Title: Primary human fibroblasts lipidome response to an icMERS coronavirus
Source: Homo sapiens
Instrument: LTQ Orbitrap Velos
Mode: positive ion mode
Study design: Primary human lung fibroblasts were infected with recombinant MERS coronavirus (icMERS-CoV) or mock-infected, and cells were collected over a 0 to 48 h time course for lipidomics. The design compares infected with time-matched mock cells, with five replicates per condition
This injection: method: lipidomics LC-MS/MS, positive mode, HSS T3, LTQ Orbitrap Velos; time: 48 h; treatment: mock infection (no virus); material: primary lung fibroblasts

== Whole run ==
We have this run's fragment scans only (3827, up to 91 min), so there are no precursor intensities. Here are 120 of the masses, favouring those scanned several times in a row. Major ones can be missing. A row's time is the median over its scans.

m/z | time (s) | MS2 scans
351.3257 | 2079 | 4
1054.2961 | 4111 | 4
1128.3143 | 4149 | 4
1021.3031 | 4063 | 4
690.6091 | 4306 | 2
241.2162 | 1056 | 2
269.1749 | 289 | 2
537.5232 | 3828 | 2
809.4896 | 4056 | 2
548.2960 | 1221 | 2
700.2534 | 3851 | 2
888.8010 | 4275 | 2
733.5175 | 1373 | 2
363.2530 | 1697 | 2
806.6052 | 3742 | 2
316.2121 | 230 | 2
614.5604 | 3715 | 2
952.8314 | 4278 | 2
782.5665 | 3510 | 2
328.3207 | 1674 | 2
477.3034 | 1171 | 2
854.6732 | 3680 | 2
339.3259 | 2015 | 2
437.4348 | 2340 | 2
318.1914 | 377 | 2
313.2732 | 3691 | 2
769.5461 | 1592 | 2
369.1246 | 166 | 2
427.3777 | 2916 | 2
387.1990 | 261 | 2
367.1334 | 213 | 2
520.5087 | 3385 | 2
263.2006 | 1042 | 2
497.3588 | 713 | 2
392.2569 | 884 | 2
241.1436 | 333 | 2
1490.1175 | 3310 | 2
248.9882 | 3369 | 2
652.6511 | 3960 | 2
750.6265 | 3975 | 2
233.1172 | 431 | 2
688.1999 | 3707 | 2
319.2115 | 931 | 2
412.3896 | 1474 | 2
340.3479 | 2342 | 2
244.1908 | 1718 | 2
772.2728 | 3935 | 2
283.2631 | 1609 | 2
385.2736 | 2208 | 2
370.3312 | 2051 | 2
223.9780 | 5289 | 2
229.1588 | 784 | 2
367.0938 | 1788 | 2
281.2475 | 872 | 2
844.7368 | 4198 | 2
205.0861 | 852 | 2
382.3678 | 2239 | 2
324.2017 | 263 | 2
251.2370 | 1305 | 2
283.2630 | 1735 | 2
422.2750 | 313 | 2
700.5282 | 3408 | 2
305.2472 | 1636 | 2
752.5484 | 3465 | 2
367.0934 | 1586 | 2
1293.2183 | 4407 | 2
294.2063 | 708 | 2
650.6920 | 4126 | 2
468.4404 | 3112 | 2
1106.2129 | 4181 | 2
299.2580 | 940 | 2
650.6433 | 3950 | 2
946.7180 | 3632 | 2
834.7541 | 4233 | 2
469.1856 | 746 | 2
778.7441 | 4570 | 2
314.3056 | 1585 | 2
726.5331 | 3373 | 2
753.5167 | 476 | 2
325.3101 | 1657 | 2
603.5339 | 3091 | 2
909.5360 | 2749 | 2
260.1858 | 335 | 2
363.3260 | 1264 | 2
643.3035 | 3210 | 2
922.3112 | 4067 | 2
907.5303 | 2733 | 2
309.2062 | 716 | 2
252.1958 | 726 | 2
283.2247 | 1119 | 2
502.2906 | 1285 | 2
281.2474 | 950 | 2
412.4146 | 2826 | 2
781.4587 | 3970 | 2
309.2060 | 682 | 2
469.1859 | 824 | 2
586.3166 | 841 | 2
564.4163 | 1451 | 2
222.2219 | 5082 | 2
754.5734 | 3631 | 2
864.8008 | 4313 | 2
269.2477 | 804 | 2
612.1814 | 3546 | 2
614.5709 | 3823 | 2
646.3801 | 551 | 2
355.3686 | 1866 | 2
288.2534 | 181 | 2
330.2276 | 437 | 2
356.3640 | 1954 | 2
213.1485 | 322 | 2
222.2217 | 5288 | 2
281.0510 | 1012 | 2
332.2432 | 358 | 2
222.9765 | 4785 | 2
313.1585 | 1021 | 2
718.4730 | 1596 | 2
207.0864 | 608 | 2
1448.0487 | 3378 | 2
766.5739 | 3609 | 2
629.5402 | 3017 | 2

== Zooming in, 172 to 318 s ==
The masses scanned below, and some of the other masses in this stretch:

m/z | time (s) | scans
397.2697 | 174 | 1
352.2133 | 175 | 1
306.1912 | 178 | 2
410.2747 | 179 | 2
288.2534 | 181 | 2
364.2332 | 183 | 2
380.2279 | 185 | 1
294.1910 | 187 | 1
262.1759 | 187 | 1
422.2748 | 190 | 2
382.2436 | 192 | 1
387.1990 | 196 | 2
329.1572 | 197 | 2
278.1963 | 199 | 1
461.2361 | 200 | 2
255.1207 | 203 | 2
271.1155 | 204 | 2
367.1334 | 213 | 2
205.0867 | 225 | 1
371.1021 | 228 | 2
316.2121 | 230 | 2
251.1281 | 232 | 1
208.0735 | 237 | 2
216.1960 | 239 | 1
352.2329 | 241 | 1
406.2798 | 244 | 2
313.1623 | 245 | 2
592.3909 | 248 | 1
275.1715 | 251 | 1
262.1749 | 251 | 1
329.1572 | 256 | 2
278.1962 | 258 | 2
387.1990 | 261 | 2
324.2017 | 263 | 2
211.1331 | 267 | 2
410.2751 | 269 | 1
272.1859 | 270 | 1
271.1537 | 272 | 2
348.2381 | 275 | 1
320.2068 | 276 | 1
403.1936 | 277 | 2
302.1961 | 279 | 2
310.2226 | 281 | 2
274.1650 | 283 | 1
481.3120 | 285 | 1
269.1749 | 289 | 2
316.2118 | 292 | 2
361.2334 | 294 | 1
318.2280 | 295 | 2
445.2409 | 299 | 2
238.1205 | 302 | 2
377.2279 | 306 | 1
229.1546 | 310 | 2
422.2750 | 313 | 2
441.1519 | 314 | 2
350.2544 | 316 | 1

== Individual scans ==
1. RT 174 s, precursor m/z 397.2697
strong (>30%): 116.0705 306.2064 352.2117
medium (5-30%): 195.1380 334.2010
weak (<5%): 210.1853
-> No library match. Formula candidates: C21H37N2O5+, score 0.85. Top candidate: [M+H]+ of C21H36N2O5. If C21H37N2O5+: peaks explained: 352.2117 C19H30NO5+, 334.2010 C19H28NO4+, 306.2064 C18H28NO3+, 210.1853 C13H24NO+, 195.1380 C12H19O2+, 116.0705 C5H10NO2+. Neutral losses: C2H7N to 352.2117, C3H9NO2 to 306.2064.

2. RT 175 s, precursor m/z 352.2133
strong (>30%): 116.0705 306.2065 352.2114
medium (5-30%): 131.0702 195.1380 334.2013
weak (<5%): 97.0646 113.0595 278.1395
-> Likely formula C19H29NO5 ([M+H]+, ion C19H30NO5+).
Peaks: 352.2114 = C19H30NO5+ precursor; 334.2013 = C19H28NO4+ (loss of H2O); 306.2065 = C18H28NO3+ (loss of CH2O2); 278.1395 = C15H20NO4+ (loss of C4H10O); 195.1380 = C12H19O2+; 131.0702 = C6H11O3+; 116.0705 = C5H10NO2+; 113.0595 = C6H9O2+; 97.0646 = C6H9O+

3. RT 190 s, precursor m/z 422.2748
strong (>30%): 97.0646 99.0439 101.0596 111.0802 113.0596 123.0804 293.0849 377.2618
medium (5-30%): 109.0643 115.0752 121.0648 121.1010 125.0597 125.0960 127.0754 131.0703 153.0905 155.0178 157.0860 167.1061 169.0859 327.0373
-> Likely formula C20H36O8 ([M+NH4]+, ion C20H40NO8+).
Peaks: 169.0859 = C9H13O3+; 167.1061 = C10H15O2+; 157.0860 = C8H13O3+; 153.0905 = C9H13O2+; 131.0703 = C6H11O3+; 127.0754 = C7H11O2+; 125.0960 = C8H13O+; 125.0597 = C7H9O2+; 123.0804 = C8H11O+; 121.1010 = C9H13+; 121.0648 = C8H9O+; 115.0752 = C6H11O2+; 113.0596 = C6H9O2+; 111.0802 = C7H11O+; 109.0643 = C7H9O+; 101.0596 = C5H9O2+; 99.0439 = C5H7O2+; 97.0646 = C6H9O+

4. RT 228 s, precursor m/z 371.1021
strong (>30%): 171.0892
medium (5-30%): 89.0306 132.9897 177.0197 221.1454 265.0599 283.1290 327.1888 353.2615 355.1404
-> Reads as siloxane background ion. This scan alone may not settle the call.

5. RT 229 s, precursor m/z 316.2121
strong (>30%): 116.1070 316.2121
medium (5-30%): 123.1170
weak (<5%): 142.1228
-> Likely formula C16H29NO5 ([M+H]+, ion C16H30NO5+).
Peaks: 316.2121 = C16H30NO5+ precursor; 142.1228 = C8H16NO+; 123.1170 = C9H15+; 116.1070 = C6H14NO+
Structure candidates for C16H29NO5 [M+H]+, most likely first: CCCON1C(C)(C)CC(OC(=O)CCC(=O)O)CC1(C)C (7%); COCCN1C(C)(C)CC(OC(=O)CCC(=O)O)CC1(C)C (in silico) (6%); other (87%)

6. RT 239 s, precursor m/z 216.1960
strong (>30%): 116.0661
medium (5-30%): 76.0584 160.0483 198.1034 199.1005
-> Best ion formula, uncertain: C12H26NO2+. Much of the strong signal is not assigned to this ion.

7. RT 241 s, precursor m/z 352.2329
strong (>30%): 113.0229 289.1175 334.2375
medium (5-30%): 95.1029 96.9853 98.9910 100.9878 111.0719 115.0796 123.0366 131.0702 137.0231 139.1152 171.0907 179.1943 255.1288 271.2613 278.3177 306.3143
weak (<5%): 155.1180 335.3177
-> Composition C16H34NO7+; not identified further. This scan alone may not settle the call. Much of the strong signal is not assigned to this ion.

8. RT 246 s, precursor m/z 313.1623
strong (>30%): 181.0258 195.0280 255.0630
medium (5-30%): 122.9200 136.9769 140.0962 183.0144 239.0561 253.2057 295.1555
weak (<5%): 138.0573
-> Best ion formula, uncertain: C14H26NaO6+. This scan alone may not settle the call. Much of the strong signal is not assigned to this ion.

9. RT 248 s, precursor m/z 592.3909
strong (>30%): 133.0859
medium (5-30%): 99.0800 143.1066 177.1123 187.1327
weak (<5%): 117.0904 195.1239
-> Best ion formula, uncertain: C26H58NO13+.
Peaks: 187.1327 = C10H19O3+; 177.1123 = C8H17O4+; 143.1066 = C8H15O2+; 133.0859 = C6H13O3+; 117.0904 = C6H13O2+; 99.0800 = C6H11O+
Structure candidates for C26H54O13 [M+NH4]+, most likely first: OCCOCCOCCOCCOCCOCCCCOCCOCCOCCOCCOCCOCCO (15%); other (85%)

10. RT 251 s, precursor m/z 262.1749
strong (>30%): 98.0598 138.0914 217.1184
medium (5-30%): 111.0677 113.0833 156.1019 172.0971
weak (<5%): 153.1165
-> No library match. Formula candidates: C11H24N3O4+, score 0.09. Neutral losses: C2H7N to 217.1184. Small ions: 172.0971 C8H14NO3+, 156.1019 C8H14NO2+.

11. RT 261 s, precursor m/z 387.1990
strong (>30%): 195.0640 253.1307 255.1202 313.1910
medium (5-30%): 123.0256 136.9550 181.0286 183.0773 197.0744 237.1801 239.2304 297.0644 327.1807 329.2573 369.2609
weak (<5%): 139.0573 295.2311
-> Best ion formula, uncertain: C17H32NaO8+. This scan alone may not settle the call.

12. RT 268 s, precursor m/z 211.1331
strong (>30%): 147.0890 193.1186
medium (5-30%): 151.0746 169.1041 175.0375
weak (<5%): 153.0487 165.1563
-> Composition C12H19O3+; not identified further. This scan alone may not settle the call.

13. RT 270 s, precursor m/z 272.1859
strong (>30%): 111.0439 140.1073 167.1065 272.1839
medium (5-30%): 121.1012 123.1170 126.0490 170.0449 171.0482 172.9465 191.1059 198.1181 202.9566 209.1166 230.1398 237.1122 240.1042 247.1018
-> Best ion formula, uncertain: C14H26NO4+. This scan alone may not settle the call.
Peaks: 272.1839 = C14H26NO4+ precursor; 209.1166 = C12H17O3+; 191.1059 = C12H15O2+; 167.1065 = C10H15O2+; 140.1073 = C8H14NO+; 123.1170 = C9H15+; 121.1012 = C9H13+; 111.0439 = C6H7O2+

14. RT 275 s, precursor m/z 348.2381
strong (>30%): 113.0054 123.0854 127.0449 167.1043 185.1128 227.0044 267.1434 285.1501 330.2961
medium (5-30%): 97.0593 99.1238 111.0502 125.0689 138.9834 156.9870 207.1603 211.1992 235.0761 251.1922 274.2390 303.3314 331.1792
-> Best ion formula, uncertain: C17H34NO6+. This scan alone may not settle the call. Much of the strong signal is not assigned to this ion.

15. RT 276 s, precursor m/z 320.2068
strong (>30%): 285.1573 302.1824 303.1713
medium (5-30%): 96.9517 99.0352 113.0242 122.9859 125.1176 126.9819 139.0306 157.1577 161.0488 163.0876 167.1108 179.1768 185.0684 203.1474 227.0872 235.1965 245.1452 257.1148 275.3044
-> Best ion formula, uncertain: C15H30NO6+. This scan alone may not settle the call. Much of the strong signal is not assigned to this ion.

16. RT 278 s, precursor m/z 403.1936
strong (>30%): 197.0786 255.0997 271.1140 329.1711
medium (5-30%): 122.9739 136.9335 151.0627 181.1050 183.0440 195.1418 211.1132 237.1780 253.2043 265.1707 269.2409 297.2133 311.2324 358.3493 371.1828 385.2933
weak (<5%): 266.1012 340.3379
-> Best ion formula, uncertain: C17H32NaO9+. This scan alone may not settle the call. Much of the strong signal is not assigned to this ion.

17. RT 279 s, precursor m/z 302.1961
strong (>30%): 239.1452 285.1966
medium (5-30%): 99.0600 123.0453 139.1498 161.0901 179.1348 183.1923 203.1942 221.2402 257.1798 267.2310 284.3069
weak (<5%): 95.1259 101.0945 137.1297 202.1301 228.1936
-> Best ion formula, uncertain: C15H28NO5+. This scan alone may not settle the call. Much of the strong signal is not assigned to this ion.

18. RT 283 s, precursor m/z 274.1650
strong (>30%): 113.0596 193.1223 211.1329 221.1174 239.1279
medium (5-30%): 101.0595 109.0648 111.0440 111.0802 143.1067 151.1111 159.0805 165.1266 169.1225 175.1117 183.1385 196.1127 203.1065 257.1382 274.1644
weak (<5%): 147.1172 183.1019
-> Composition C13H24NO5+; not identified further.
Peaks: 274.1644 = C13H24NO5+ precursor; 257.1382 = C13H21O5+ (loss of NH3); 239.1279 = C13H19O4+ (loss of H2O + NH3); 221.1174 = C13H17O3+ (loss of 2 H2O + NH3); 211.1329 = C12H19O3+ (loss of CH5NO2); 203.1065 = C13H15O2+; 193.1223 = C12H17O2+; 183.1385 = C11H19O2+ (loss of C2H5NO3); 183.1019 = C10H15O3+ (loss of C3H9NO2); 175.1117 = C12H15O+; 169.1225 = C10H17O2+; 165.1266 = C11H17O+; 159.0805 = C11H11O+; 151.1111 = C10H15O+; 147.1172 = C11H15+; 143.1067 = C8H15O2+; 113.0596 = C6H9O2+; 111.0802 = C7H11O+; 111.0440 = C6H7O2+; 109.0648 = C7H9O+; 101.0595 = C5H9O2+

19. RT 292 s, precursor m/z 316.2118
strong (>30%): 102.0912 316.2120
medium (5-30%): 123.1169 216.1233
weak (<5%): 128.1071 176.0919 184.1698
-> Likely formula C16H29NO5 ([M+H]+, ion C16H30NO5+). Likely class: Fatty Acyls.
Peaks: 316.2120 = C16H30NO5+ precursor; 216.1233 = C10H18NO4+; 184.1698 = C11H22NO+; 176.0919 = C7H14NO4+; 128.1071 = C7H14NO+; 123.1169 = C9H15+; 102.0912 = C5H12NO+
Structure candidates for C16H29NO5 [M+H]+, most likely first: COC(=O)CCC(=O)OCCN1C(C)(C)CC(O)CC1(C)C (11%); CC1(C)CC(OC(=O)CCCC(=O)O)CC(C)(C)N1CCO (in silico) (3%); COC(=O)CCC(=O)OC1CC(C)(C)N(CCO)C(C)(C)C1 (in silico) (3%); other (83%)

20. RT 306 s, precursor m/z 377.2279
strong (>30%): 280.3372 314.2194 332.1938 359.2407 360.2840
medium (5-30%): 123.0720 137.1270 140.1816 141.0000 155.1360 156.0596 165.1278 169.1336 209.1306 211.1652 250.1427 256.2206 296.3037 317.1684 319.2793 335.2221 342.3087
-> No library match. No confident formula. Small ions: 169.1336 C9H17N2O+, 165.1278 C11H17O+.

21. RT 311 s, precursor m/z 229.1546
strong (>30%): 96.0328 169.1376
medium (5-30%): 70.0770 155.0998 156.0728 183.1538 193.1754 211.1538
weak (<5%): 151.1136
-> Best ion formula, uncertain: C11H21N2O3+. This scan alone may not settle the call. Much of the strong signal is not assigned to this ion.

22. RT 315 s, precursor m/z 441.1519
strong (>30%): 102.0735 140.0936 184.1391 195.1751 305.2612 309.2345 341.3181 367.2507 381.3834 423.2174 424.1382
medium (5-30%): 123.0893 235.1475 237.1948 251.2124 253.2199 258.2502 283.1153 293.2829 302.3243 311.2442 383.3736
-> Composition C22H26NaO8+; not identified further. This scan alone may not settle the call. Much of the strong signal is not assigned to this ion.

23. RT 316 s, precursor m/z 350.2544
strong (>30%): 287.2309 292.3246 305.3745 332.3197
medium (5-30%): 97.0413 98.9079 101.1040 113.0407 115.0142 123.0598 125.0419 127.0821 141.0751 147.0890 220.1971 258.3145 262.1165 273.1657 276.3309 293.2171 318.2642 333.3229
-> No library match. No confident formula.

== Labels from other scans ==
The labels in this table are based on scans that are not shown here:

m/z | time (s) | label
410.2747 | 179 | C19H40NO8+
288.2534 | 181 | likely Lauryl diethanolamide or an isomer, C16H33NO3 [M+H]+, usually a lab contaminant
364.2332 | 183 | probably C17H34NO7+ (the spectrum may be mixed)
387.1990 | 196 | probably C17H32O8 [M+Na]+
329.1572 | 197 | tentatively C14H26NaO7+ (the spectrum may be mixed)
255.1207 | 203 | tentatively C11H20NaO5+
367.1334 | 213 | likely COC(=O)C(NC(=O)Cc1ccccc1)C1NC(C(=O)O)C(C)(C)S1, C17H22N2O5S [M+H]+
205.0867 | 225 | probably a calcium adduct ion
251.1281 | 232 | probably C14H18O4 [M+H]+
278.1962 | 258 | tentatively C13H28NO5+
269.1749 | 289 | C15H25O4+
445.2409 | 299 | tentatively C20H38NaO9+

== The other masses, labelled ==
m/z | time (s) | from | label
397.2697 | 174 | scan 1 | unlabelled
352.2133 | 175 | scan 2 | probably C19H29NO5 [M+H]+
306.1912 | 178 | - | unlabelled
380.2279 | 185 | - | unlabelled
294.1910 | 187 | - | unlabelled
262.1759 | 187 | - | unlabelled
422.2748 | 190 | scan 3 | probably C20H36O8 [M+NH4]+
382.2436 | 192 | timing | probably [M+NH4]+ of the molecule that gives 387.1990 (C17H32O8)
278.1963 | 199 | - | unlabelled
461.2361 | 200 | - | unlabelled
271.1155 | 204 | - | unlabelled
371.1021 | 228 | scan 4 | probably a siloxane background ion
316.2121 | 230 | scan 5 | probably C16H29NO5 [M+H]+
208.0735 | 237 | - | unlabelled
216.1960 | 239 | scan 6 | tentatively C12H26NO2+ (the spectrum may be mixed)
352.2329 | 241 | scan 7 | probably C16H34NO7+ (the spectrum may be mixed)
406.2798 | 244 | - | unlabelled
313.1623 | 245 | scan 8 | tentatively C14H26NaO6+ (the spectrum may be mixed)
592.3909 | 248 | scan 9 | tentatively C26H58NO13+
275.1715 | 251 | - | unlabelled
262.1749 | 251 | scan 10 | unlabelled
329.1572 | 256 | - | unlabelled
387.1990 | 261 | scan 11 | tentatively C17H32NaO8+
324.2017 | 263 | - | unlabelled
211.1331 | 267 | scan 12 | probably C12H19O3+
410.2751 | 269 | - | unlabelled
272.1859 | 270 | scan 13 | tentatively C14H26NO4+
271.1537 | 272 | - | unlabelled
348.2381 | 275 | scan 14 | tentatively C17H34NO6+ (the spectrum may be mixed)
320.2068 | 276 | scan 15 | tentatively C15H30NO6+ (the spectrum may be mixed)
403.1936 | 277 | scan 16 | tentatively C17H32NaO9+ (the spectrum may be mixed)
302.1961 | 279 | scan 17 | tentatively C15H28NO5+ (the spectrum may be mixed)
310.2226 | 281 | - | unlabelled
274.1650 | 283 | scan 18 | C13H24NO5+
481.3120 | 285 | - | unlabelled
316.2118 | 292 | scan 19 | probably C16H29NO5 [M+H]+
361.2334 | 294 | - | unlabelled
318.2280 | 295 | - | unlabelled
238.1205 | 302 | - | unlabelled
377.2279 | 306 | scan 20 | unlabelled
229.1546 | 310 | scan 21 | tentatively C11H21N2O3+ (the spectrum may be mixed)
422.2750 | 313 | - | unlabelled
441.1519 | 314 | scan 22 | probably C22H26NaO8+ (the spectrum may be mixed)
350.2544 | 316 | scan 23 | unlabelled

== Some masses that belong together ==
- At 196 s, 2 masses probably come from one molecule, C17H32O8: 387.1990 [M+Na]+ and 382.2436 [M+NH4]+.